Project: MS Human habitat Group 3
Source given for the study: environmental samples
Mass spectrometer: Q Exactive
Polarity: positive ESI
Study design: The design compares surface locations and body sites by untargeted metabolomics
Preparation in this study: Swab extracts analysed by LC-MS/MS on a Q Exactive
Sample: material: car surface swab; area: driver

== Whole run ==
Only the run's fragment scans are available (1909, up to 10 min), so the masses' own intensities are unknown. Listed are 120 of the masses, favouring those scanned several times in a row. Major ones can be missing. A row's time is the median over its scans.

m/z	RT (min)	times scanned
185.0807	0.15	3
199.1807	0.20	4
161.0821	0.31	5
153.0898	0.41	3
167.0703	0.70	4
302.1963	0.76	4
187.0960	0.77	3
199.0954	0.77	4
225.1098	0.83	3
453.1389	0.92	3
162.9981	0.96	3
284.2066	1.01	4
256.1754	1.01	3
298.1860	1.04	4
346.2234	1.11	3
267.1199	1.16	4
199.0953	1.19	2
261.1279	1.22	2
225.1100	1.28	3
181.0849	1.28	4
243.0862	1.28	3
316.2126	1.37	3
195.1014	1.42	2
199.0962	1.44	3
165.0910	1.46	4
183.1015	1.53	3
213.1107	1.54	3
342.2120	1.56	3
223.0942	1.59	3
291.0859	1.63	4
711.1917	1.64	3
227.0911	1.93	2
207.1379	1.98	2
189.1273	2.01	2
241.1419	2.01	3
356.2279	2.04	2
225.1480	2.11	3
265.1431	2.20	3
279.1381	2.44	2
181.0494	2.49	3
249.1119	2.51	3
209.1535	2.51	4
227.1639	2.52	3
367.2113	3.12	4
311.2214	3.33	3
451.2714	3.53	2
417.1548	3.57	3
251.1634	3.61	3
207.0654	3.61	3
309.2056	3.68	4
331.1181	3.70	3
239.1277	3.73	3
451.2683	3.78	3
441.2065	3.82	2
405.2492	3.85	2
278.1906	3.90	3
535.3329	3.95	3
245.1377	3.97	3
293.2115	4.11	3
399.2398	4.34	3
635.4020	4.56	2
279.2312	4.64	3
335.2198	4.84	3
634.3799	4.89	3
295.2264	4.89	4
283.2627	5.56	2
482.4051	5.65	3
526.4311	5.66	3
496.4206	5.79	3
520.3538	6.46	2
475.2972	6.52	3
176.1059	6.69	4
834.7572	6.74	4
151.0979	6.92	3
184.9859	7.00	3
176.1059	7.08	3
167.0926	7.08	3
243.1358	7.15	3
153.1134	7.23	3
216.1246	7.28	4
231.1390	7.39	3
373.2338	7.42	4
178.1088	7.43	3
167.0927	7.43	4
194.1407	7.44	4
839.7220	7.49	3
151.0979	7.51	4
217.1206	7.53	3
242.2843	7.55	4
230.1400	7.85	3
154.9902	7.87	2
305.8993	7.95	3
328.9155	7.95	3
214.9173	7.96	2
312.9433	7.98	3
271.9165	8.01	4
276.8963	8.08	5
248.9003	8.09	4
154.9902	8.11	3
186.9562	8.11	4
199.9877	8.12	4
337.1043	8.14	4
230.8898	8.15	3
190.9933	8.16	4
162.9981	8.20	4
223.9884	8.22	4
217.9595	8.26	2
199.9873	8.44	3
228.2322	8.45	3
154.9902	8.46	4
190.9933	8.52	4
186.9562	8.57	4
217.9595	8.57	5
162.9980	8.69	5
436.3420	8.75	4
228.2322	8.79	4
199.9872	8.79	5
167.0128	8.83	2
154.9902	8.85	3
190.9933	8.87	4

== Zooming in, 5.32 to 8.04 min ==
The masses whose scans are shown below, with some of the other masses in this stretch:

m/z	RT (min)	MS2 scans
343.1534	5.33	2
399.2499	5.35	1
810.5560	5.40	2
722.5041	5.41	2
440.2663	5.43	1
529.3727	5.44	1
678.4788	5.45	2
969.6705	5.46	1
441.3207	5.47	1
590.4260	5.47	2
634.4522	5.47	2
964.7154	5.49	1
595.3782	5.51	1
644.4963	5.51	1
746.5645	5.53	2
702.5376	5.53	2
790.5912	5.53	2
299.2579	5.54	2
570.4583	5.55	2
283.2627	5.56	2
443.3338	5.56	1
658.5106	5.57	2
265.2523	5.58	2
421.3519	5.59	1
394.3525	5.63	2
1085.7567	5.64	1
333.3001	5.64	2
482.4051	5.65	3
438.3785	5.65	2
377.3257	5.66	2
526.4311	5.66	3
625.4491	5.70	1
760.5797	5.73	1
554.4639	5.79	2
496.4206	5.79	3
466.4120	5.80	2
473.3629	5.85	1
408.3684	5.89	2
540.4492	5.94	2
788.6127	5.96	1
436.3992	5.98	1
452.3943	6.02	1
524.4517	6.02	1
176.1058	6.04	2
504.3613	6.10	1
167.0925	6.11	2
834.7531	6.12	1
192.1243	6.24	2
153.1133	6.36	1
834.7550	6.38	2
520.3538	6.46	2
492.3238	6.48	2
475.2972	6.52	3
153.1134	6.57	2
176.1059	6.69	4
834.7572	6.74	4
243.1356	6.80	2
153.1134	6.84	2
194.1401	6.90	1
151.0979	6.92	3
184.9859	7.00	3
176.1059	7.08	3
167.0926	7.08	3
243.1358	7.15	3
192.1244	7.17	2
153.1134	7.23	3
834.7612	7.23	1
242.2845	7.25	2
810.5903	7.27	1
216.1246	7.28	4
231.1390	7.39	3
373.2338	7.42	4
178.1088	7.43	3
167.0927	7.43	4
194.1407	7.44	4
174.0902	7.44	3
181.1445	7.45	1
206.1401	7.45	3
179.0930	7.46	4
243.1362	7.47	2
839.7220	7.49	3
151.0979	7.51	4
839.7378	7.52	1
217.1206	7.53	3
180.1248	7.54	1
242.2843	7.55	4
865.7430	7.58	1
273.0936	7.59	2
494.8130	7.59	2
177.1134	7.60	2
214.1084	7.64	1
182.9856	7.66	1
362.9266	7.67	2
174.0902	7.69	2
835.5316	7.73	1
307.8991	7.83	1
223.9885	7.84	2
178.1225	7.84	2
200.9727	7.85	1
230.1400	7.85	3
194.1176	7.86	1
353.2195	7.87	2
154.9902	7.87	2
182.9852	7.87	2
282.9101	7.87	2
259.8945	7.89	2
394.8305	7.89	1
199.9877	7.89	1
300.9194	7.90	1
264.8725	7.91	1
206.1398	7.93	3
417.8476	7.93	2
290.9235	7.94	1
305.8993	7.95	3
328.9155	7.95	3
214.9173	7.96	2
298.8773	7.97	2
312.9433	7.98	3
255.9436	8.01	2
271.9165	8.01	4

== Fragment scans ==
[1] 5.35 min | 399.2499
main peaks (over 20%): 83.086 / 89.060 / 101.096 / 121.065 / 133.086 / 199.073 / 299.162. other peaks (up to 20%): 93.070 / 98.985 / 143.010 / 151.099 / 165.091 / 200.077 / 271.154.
[M+H]+ of C18H39O7P; best candidate, uncertain: Tri(butoxyethyl)phosphate, CCCCOCCOP(=O)(OCCOCCCC)OCCOCCCC. Confidence 0.61. Likely class: Organic phosphoric acids and derivatives.
Structure candidates for C18H39O7P [M+H]+, most likely first:
  0.61 Tri(butoxyethyl)phosphate, CCCCOCCOP(=O)(OCCOCCCC)OCCOCCCC
  0.05 tris[1-(2-methylpropoxy)ethyl] phosphate, CC(C)COC(C)OP(=O)(OC(C)OCC(C)C)OC(C)OCC(C)C
  0.03 tris(3-hydroxyhexyl) phosphate, CCCC(O)CCOP(=O)(OCCC(O)CCC)OCCC(O)CCC
  0.31 not listed
Peak assignments:
  83.086 C6H11+
  89.060 C4H9O2+
  93.070 C7H9+
  98.985 H4O4P+
  101.096 C6H13O+
  121.065 C8H9O+
  143.010 C2H8O5P+
  165.091 C10H13O2+
  199.073 C6H16O5P+
  299.162 C12H28O6P+

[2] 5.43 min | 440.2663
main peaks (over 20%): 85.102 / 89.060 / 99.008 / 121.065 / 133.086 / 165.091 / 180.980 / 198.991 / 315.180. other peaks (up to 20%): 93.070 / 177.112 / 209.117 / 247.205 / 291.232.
C20H42NO7S+; most likely C20H38O7S as [M+NH4]+. No structure assigned. A better scan would help confirm this. Confidence 0.85.
Structure candidates for C20H38O7S [M+NH4]+, most likely first:
  0.05 Docusate, CCCCC(CC)COC(=O)CC(C(=O)OCC(CC)CCCC)S(=O)(=O)O
  0.03 4-(5,8-diethyldodecan-6-yloxy)-4-oxo-3-sulfobutanoic acid, CCCCC(CC)CC(OC(=O)C(CC(=O)O)S(=O)(=O)O)C(CC)CCCC
  0.03 CCCCCC(C)(C)OC(=O)CC(C(=O)OC(C)(C)CCCCC)S(=O)(=O)O
  0.89 not listed
Peak assignments:
  85.102 C6H13+
  89.060 C4H9O2+
  93.070 C7H9+
  99.008 C4H3O3+
  121.065 C8H9O+
  165.091 C10H13O2+
  177.112 C8H17O4+
  180.980 C4H5O6S+
  198.991 C4H7O7S+
  209.117 C12H17O3+
  247.205 C17H27O+
  291.232 C19H31O2+

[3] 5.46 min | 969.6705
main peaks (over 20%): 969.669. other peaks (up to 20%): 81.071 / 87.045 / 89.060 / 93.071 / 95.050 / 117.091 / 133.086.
C48H98NaO17+; most likely C48H98O17 as [M+Na]+. No structure assigned. Confidence 0.77.
Structure candidates for C48H98O17 [M+Na]+, most likely first:
  0.47 CCCCCCCCCCCCCCCCOCCOCCOCCOCCOCCOCCOCCOCCOCCOCCOCCOCCOCCOCCOCCOCCO
  0.53 not listed
Peak assignments:
  81.071 C6H9+
  89.060 C4H9O2+
  95.050 C6H7O+
  117.091 C6H13O2+
  969.669 C48H98NaO17+ (precursor)

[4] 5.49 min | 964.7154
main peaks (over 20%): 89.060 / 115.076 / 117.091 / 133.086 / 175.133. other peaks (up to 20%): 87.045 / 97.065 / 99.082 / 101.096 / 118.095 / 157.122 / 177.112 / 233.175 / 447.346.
Appears at about the same time as scan 3, and the two masses fit one molecule, C48H98O17, as [M+Na]+ there and [M+NH4]+ here. [M+NH4]+ of C48H98O17, probably CC(O)COC(C)COC(C)COC(C)COC(C)COC(C)COC(C)COC(C)COC(C)COC(C)COC(C)COC(C)COC(C)COC(C)COC(C)COC(C)CO. Confidence 0.72.
Structure candidates for C48H98O17 [M+NH4]+, most likely first:
  0.72 CC(O)COC(C)COC(C)COC(C)COC(C)COC(C)COC(C)COC(C)COC(C)COC(C)COC(C)COC(C)COC(C)COC(C)COC(C)COC(C)CO
  0.28 not listed
Peak assignments:
  87.045 C4H7O2+
  89.060 C4H9O2+
  97.065 C6H9O+
  101.096 C6H13O+
  115.076 C6H11O2+
  117.091 C6H13O2+
  157.122 C9H17O2+
  175.133 C9H19O3+
  177.112 C8H17O4+
  233.175 C12H25O4+
  447.346 C28H47O4+

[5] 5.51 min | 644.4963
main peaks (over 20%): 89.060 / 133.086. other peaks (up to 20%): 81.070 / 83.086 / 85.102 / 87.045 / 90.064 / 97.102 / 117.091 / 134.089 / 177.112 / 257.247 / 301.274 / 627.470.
[M+NH4]+ of C32H66O11; a weak lead is CCCCCCCCCCCCOCCOCCOCCOCCOCCOCCOCCOCCOCCOCCO or something close to it. Confidence 0.65. Likely class: Organooxygen compounds.
Peak assignments:
  81.070 C6H9+
  83.086 C6H11+
  85.102 C6H13+
  87.045 C4H7O2+
  89.060 C4H9O2+
  97.102 C7H13+
  117.091 C6H13O2+
  177.112 C8H17O4+
  257.247 C16H33O2+
  301.274 C18H37O3+
  627.470 C32H67O11+ (loss of NH3)

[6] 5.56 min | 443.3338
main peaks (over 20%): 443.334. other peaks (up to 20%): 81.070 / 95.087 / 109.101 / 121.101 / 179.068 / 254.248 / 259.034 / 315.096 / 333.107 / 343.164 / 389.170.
Ion formula C23H48NaO6+; adduct and structure open. This ion alone may not settle the call.

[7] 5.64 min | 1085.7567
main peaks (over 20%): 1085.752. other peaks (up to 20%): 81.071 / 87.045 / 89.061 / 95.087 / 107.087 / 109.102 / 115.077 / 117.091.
Ion formula probably C54H110NaO19+. This ion alone may not settle the call.

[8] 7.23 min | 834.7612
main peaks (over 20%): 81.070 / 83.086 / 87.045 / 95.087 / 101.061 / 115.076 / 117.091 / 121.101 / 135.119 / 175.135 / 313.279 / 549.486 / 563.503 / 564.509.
Low-mass fragments fit 121.101 C9H13+, 117.091 C6H13O2+, 115.076 C6H11O2+, 87.045 C4H7O2+, 83.086 C6H11+, 81.070 C6H9+.

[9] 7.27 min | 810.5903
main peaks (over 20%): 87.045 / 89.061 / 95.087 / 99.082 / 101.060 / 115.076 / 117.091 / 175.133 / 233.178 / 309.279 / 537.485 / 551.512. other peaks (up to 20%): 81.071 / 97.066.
Low-mass fragments fit 117.091 C6H13O2+, 115.076 C6H11O2+, 101.060 C5H9O2+, 87.045 C4H7O2+.

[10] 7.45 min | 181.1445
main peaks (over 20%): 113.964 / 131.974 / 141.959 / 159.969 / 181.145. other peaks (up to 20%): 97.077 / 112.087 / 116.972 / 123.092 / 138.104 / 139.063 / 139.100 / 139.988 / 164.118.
Ion formula probably C9H17N4+. This spectrum alone may not be enough to confirm it. Much of the strong signal is not assigned to this ion.

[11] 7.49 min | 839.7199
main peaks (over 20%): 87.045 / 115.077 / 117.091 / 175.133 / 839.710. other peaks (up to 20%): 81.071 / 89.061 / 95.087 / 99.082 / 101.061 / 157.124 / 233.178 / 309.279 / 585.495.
Low-mass fragments fit 117.091 C6H13O2+, 87.045 C4H7O2+.

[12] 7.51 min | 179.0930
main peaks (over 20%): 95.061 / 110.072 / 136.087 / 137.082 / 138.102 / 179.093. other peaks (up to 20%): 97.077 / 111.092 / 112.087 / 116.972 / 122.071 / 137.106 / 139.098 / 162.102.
C8H11N4O+; most likely C8H10N4O as [M+H]+. No structure assigned. Confidence 0.83.
Peak assignments:
  95.061 C5H7N2+ (loss of C3H4N2O)
  97.077 C5H9N2+ (loss of C3H2N2O)
  110.072 C5H8N3+ (loss of C3H3NO)
  111.092 C6H11N2+ (loss of C2N2O)
  112.087 C5H10N3+ (loss of C3HNO)
  122.071 C6H8N3+ (loss of C2H3NO)
  136.087 C7H10N3+ (loss of HNCO)
  137.082 C6H9N4+ (loss of C2H2O)
  179.093 C8H11N4O+ (precursor)

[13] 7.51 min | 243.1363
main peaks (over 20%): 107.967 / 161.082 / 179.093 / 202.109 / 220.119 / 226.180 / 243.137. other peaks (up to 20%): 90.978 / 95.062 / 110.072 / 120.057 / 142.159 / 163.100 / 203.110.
Ion formula C12H15N6+; adduct and structure open. This ion alone may not settle the call.

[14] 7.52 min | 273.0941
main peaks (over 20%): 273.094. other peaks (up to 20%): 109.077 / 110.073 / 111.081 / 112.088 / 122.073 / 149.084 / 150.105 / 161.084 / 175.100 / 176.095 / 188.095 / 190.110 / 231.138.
Low-mass fragments fit 111.081 C7H11O+.

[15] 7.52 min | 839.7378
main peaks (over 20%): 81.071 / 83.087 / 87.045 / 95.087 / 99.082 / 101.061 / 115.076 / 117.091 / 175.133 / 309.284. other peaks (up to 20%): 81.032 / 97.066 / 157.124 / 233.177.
Low-mass fragments fit 117.091 C6H13O2+, 115.076 C6H11O2+, 87.045 C4H7O2+.

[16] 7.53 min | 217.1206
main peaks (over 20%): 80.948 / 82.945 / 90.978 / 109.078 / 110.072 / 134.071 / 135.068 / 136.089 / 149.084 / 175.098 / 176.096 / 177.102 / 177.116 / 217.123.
Low-mass fragments fit 134.071 C7H8N3+.

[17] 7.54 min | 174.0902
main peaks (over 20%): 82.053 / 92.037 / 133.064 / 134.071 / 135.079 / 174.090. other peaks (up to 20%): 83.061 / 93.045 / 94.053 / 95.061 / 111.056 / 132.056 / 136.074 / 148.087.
Low-mass fragments fit 134.071 C7H8N3+, 132.056 C7H6N3+.

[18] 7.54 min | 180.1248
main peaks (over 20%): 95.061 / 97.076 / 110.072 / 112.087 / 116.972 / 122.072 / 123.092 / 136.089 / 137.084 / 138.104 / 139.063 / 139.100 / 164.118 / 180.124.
Ion formula probably C8H14N5+. This ion alone may not settle the call. Much of the strong signal is not assigned to this ion.

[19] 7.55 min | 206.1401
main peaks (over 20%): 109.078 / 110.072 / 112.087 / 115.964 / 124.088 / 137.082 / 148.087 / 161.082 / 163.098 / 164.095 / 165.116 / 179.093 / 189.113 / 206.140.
Ion formula probably C10H16N5+.

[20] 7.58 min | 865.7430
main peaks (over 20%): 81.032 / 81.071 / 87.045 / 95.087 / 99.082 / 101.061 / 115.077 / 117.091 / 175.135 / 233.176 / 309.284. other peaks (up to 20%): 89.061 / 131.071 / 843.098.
Low-mass fragments fit 131.071 C6H11O3+, 117.091 C6H13O2+.

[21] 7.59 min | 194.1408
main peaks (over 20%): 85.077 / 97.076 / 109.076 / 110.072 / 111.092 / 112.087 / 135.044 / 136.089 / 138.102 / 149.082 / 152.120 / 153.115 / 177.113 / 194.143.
Neutral losses: C2H7N to 149.082. Low-mass fragments fit 138.102 C7H12N3+, 111.092 C6H11N2+, 109.076 C6H9N2+, 97.076 C5H9N2+, 85.077 C4H9N2+.

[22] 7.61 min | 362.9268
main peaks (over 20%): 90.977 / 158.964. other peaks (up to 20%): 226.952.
Likely salt cluster ion. Confidence 0.94.

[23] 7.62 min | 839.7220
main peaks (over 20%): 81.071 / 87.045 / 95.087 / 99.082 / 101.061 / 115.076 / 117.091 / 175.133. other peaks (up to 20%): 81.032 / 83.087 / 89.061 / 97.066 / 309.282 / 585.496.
Low-mass fragments fit 117.091 C6H13O2+, 115.076 C6H11O2+, 97.066 C6H9O+, 87.045 C4H7O2+.

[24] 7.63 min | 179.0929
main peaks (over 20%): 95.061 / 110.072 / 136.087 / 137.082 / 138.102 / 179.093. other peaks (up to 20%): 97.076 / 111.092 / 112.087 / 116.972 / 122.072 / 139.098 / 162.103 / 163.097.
C8H11N4O+; most likely C8H10N4O as [M+H]+. No structure assigned. Confidence 0.83.
Peak assignments:
  95.061 C5H7N2+ (loss of C3H4N2O)
  97.076 C5H9N2+ (loss of C3H2N2O)
  110.072 C5H8N3+ (loss of C3H3NO)
  111.092 C6H11N2+ (loss of C2N2O)
  112.087 C5H10N3+ (loss of C3HNO)
  122.072 C6H8N3+ (loss of C2H3NO)
  136.087 C7H10N3+ (loss of HNCO)
  137.082 C6H9N4+ (loss of C2H2O)
  179.093 C8H11N4O+ (precursor)

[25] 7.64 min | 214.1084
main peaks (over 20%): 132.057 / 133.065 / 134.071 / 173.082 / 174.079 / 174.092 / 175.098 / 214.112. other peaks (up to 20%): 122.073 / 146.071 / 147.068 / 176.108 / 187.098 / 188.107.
Ion formula probably C11H12N5+. This spectrum alone may not be enough to confirm it.

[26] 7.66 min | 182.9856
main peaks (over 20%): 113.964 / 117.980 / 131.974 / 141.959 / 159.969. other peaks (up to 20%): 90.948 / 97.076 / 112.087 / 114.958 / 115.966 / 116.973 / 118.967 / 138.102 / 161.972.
Likely inorganic or metal-containing ion. Confidence 0.80.

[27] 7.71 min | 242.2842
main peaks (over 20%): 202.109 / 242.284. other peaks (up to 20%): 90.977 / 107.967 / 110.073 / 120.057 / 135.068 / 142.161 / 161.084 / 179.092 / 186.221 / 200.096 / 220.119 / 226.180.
Ion formula probably C16H36N+.

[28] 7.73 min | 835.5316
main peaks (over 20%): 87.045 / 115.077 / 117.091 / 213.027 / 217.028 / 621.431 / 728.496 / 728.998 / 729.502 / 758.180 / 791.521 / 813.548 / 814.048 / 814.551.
Low-mass fragments fit 117.091 C6H13O2+.

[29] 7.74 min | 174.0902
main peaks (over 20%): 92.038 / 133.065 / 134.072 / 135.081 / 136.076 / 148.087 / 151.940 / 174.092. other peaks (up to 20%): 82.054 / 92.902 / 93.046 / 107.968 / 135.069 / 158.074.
Low-mass fragments fit 136.076 C8H10NO+, 135.081 C9H11O+, 134.072 C7H8N3+.

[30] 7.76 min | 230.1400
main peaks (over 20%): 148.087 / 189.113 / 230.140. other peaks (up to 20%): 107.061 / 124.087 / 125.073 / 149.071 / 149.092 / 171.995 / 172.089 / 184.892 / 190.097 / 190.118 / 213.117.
Ion formula C12H16N5+; adduct and structure open. A better scan would help confirm this. Confidence 0.91.
Peak assignments:
  107.061 C6H7N2+
  124.087 C6H10N3+
  148.087 C8H10N3+ (loss of C4H6N2)
  189.113 C10H13N4+ (loss of C2H3N)
  230.140 C12H16N5+ (precursor)

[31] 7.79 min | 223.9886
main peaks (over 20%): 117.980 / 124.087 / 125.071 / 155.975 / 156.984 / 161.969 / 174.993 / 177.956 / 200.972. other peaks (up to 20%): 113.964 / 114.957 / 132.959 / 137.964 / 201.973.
Likely inorganic or metal-containing ion. Confidence 0.80.

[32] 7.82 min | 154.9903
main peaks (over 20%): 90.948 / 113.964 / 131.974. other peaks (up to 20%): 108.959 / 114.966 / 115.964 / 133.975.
Likely inorganic or metal-containing ion. Confidence 0.80.

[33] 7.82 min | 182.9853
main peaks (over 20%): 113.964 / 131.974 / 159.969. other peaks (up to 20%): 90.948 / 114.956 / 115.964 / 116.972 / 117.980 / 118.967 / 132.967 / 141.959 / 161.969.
Likely inorganic or metal-containing ion. Confidence 0.80.

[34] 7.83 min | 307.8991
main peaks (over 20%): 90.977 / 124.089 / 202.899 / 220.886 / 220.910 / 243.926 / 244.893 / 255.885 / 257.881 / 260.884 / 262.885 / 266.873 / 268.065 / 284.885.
Likely inorganic or metal-containing ion. Confidence 0.80.

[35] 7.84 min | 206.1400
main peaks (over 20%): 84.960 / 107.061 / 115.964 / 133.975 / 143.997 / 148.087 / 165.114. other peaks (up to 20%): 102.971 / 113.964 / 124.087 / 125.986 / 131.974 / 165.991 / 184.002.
Ion formula C10H16N5+; adduct and structure open. This ion alone may not settle the call. Much of the strong signal is not assigned to this ion.

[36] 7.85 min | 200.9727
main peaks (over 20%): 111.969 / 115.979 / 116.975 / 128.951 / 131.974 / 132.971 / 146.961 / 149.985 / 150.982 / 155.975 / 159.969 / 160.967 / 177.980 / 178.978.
Likely inorganic or metal-containing ion. Confidence 0.80.

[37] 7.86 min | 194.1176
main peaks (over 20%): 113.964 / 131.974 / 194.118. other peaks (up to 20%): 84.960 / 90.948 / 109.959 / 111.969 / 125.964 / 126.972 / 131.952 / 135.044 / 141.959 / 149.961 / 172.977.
Ion formula probably C11H16NO2+. Much of the strong signal is not assigned to this ion.

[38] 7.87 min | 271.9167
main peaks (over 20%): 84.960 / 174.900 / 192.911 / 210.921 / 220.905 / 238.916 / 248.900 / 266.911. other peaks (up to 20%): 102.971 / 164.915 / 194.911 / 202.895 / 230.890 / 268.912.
Likely inorganic or metal-containing ion. Confidence 0.80.

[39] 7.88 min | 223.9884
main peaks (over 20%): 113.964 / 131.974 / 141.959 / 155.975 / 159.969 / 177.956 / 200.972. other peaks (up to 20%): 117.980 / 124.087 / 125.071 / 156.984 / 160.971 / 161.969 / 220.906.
Likely inorganic or metal-containing ion. Confidence 0.80.

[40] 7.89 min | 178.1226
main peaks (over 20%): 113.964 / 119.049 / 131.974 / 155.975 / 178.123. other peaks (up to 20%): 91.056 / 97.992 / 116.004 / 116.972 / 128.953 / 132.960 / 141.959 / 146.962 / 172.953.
Ion formula probably C11H16NO+. Much of the strong signal is not assigned to this ion.

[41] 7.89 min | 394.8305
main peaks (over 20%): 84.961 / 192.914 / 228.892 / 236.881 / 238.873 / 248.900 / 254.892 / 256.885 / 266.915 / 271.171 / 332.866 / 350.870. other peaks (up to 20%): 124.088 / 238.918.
Likely inorganic or metal-containing ion. Confidence 0.80.

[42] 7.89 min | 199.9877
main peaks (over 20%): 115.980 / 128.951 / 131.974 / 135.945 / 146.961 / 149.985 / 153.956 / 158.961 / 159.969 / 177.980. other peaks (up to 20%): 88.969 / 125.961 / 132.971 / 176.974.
Likely inorganic or metal-containing ion. Confidence 0.80.

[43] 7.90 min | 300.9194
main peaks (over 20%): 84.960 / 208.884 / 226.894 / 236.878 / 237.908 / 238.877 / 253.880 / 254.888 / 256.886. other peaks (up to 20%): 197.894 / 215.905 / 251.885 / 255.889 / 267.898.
Likely inorganic or metal-containing ion. Confidence 0.80.

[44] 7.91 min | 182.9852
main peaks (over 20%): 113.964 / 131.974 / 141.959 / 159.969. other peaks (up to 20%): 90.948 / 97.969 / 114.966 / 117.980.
Likely inorganic or metal-containing ion. Confidence 0.80.

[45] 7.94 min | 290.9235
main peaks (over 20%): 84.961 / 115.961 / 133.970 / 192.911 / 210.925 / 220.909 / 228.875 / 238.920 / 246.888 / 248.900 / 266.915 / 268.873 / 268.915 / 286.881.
Likely inorganic or metal-containing ion. Confidence 0.80.

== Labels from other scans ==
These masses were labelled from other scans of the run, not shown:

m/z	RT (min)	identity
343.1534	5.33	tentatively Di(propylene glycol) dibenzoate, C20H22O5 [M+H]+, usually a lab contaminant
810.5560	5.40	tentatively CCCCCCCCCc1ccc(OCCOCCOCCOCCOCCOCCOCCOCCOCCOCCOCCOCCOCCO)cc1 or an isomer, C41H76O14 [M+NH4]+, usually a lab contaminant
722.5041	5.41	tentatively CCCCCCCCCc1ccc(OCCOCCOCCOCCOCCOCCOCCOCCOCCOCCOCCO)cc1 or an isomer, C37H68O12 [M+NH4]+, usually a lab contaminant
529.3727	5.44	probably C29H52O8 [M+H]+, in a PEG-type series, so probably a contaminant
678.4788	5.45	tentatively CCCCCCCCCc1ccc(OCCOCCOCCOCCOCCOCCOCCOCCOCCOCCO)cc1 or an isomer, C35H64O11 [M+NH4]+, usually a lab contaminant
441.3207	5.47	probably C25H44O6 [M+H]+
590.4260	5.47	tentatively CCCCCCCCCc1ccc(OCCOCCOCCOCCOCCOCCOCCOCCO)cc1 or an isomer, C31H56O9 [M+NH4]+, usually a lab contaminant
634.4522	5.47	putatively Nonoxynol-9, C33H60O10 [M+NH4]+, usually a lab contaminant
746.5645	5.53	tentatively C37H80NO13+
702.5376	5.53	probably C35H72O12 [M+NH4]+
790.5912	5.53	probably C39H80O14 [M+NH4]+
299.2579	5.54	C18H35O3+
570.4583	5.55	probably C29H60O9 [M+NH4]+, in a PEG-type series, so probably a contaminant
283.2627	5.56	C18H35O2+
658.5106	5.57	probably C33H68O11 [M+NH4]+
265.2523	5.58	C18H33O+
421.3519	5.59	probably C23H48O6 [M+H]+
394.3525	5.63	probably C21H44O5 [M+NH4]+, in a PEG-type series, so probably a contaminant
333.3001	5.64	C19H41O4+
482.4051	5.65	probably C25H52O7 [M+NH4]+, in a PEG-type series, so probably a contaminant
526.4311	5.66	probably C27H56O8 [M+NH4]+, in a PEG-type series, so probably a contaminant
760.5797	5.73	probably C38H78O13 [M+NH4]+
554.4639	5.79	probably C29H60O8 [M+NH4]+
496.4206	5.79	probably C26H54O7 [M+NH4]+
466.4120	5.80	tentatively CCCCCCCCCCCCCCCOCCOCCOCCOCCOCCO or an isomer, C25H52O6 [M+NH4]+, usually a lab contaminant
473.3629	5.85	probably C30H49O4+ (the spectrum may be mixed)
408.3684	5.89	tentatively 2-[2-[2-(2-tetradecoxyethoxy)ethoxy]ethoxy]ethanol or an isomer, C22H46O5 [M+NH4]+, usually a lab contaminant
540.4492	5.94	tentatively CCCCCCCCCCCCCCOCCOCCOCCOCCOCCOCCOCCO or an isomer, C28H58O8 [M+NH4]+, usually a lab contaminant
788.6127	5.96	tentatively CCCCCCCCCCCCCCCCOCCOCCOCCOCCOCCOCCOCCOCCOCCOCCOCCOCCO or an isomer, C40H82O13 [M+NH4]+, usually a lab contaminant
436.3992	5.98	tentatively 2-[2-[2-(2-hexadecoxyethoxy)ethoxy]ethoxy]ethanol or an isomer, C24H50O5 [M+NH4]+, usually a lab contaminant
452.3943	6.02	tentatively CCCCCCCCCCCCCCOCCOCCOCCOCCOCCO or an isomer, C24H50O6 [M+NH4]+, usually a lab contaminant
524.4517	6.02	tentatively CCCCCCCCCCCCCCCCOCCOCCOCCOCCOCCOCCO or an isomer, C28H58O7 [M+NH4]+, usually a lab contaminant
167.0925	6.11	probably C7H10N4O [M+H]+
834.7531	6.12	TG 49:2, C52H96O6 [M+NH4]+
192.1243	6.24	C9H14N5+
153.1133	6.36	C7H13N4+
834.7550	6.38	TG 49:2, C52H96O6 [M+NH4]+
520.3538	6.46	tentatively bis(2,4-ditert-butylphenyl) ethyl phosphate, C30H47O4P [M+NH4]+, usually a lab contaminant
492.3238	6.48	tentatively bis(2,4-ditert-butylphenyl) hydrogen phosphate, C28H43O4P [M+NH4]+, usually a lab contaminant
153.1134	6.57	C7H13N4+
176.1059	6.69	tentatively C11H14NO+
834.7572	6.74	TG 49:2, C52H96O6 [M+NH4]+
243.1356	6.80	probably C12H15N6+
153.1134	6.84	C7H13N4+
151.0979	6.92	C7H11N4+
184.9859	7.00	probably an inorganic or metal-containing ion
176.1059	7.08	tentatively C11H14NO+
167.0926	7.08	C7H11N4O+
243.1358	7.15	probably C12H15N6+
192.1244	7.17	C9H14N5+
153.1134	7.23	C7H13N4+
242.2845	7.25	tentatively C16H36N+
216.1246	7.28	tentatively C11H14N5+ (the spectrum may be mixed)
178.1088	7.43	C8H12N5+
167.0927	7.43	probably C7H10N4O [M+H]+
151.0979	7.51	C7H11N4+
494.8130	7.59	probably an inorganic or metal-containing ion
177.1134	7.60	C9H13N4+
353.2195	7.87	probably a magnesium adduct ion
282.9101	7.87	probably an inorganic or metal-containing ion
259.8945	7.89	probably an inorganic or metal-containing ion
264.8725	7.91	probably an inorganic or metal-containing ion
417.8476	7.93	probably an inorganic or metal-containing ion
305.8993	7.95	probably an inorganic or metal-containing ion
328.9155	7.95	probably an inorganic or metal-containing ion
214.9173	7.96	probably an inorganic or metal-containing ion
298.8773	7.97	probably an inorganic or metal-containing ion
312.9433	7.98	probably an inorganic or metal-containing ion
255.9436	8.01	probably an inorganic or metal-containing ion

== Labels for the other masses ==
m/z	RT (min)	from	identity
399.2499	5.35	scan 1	tentatively Tri(butoxyethyl)phosphate, C18H39O7P [M+H]+, usually a lab contaminant
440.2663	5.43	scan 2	probably C20H38O7S [M+NH4]+
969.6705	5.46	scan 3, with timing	probably [M+Na]+ of the molecule that gives 964.7154 (C48H98O17), usually a lab contaminant
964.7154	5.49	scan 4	likely CC(O)COC(C)COC(C)COC(C)COC(C)COC(C)COC(C)COC(C)COC(C)COC(C)COC(C)COC(C)COC(C)COC(C)COC(C)COC(C)CO, C48H98O17 [M+NH4]+, usually a lab contaminant
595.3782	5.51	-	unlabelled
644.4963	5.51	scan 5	tentatively CCCCCCCCCCCCOCCOCCOCCOCCOCCOCCOCCOCCOCCOCCO or an isomer, C32H66O11 [M+NH4]+, usually a lab contaminant
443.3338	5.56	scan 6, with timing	probably [M+Na]+ of the molecule that gives 421.3519 (C23H48O6)
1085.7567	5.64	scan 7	tentatively C54H110NaO19+
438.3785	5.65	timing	probably [M+NH4]+ of the molecule that gives 421.3519 (C23H48O6)
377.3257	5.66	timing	probably [M+H]+ of the molecule that gives 394.3525 (C21H44O5), in a PEG-type series, so probably a contaminant
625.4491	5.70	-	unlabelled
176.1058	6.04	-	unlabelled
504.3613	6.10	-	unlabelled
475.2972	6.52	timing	probably [M+H]+ of the molecule that gives 492.3238 (C28H43O4P), usually a lab contaminant
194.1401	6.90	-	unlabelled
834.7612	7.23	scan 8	unlabelled
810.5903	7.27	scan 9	unlabelled
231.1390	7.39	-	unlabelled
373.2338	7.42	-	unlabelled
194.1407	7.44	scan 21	unlabelled
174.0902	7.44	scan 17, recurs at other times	unlabelled (perhaps background, or a peak's tail)
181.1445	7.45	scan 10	tentatively C9H17N4+ (the spectrum may be mixed)
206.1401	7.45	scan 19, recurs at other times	tentatively C10H16N5+ (perhaps background, or a peak's tail)
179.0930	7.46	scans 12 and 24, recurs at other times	probably C8H10N4O [M+H]+ (perhaps background, or a peak's tail)
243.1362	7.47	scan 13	probably C12H15N6+
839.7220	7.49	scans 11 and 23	unlabelled
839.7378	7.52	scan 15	unlabelled
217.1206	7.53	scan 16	unlabelled
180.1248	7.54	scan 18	tentatively C8H14N5+ (the spectrum may be mixed)
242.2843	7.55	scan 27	tentatively C16H36N+
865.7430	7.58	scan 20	unlabelled
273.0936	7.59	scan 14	unlabelled
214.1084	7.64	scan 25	tentatively C11H12N5+
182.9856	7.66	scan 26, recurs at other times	probably an inorganic or metal-containing ion (perhaps background, or a peak's tail)
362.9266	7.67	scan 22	probably a salt cluster ion
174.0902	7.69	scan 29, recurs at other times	unlabelled (perhaps background, or a peak's tail)
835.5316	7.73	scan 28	unlabelled
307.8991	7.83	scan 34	probably an inorganic or metal-containing ion
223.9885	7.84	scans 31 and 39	probably an inorganic or metal-containing ion
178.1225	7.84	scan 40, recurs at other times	tentatively C11H16NO+ (the spectrum may be mixed) (perhaps background, or a peak's tail)
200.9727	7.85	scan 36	probably an inorganic or metal-containing ion
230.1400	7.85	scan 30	probably C12H16N5+
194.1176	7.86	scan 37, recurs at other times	tentatively C11H16NO2+ (the spectrum may be mixed) (perhaps background, or a peak's tail)
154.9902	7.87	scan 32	probably an inorganic or metal-containing ion
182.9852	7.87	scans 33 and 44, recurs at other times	probably an inorganic or metal-containing ion (perhaps background, or a peak's tail)
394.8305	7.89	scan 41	probably an inorganic or metal-containing ion
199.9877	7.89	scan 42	probably an inorganic or metal-containing ion
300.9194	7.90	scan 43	probably an inorganic or metal-containing ion
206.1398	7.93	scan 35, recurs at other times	probably C10H16N5+ (the spectrum may be mixed) (perhaps background, or a peak's tail)
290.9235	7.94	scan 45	probably an inorganic or metal-containing ion
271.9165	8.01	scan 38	probably an inorganic or metal-containing ion

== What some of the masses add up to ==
- At 5.49 min, 2 masses probably come from one molecule, likely CC(O)COC(C)COC(C)COC(C)COC(C)COC(C)COC(C)COC(C)COC(C)COC(C)COC(C)COC(C)COC(C)COC(C)COC(C)COC(C)CO (C48H98O17), usually a lab contaminant: 964.7154 [M+NH4]+ and 969.6705 [M+Na]+.
- At 5.59 min, 3 masses probably come from one molecule, C23H48O6: 421.3519 [M+H]+, 443.3338 [M+Na]+ and 438.3785 [M+NH4]+.
- At 5.63 min, 2 masses probably come from one molecule, C21H44O5, in a PEG-type series, so probably a contaminant: 394.3525 [M+NH4]+ and 377.3257 [M+H]+.
- At 6.48 min, 2 masses probably come from one molecule, tentatively bis(2,4-ditert-butylphenyl) hydrogen phosphate (C28H43O4P), usually a lab contaminant: 492.3238 [M+NH4]+ and 475.2972 [M+H]+.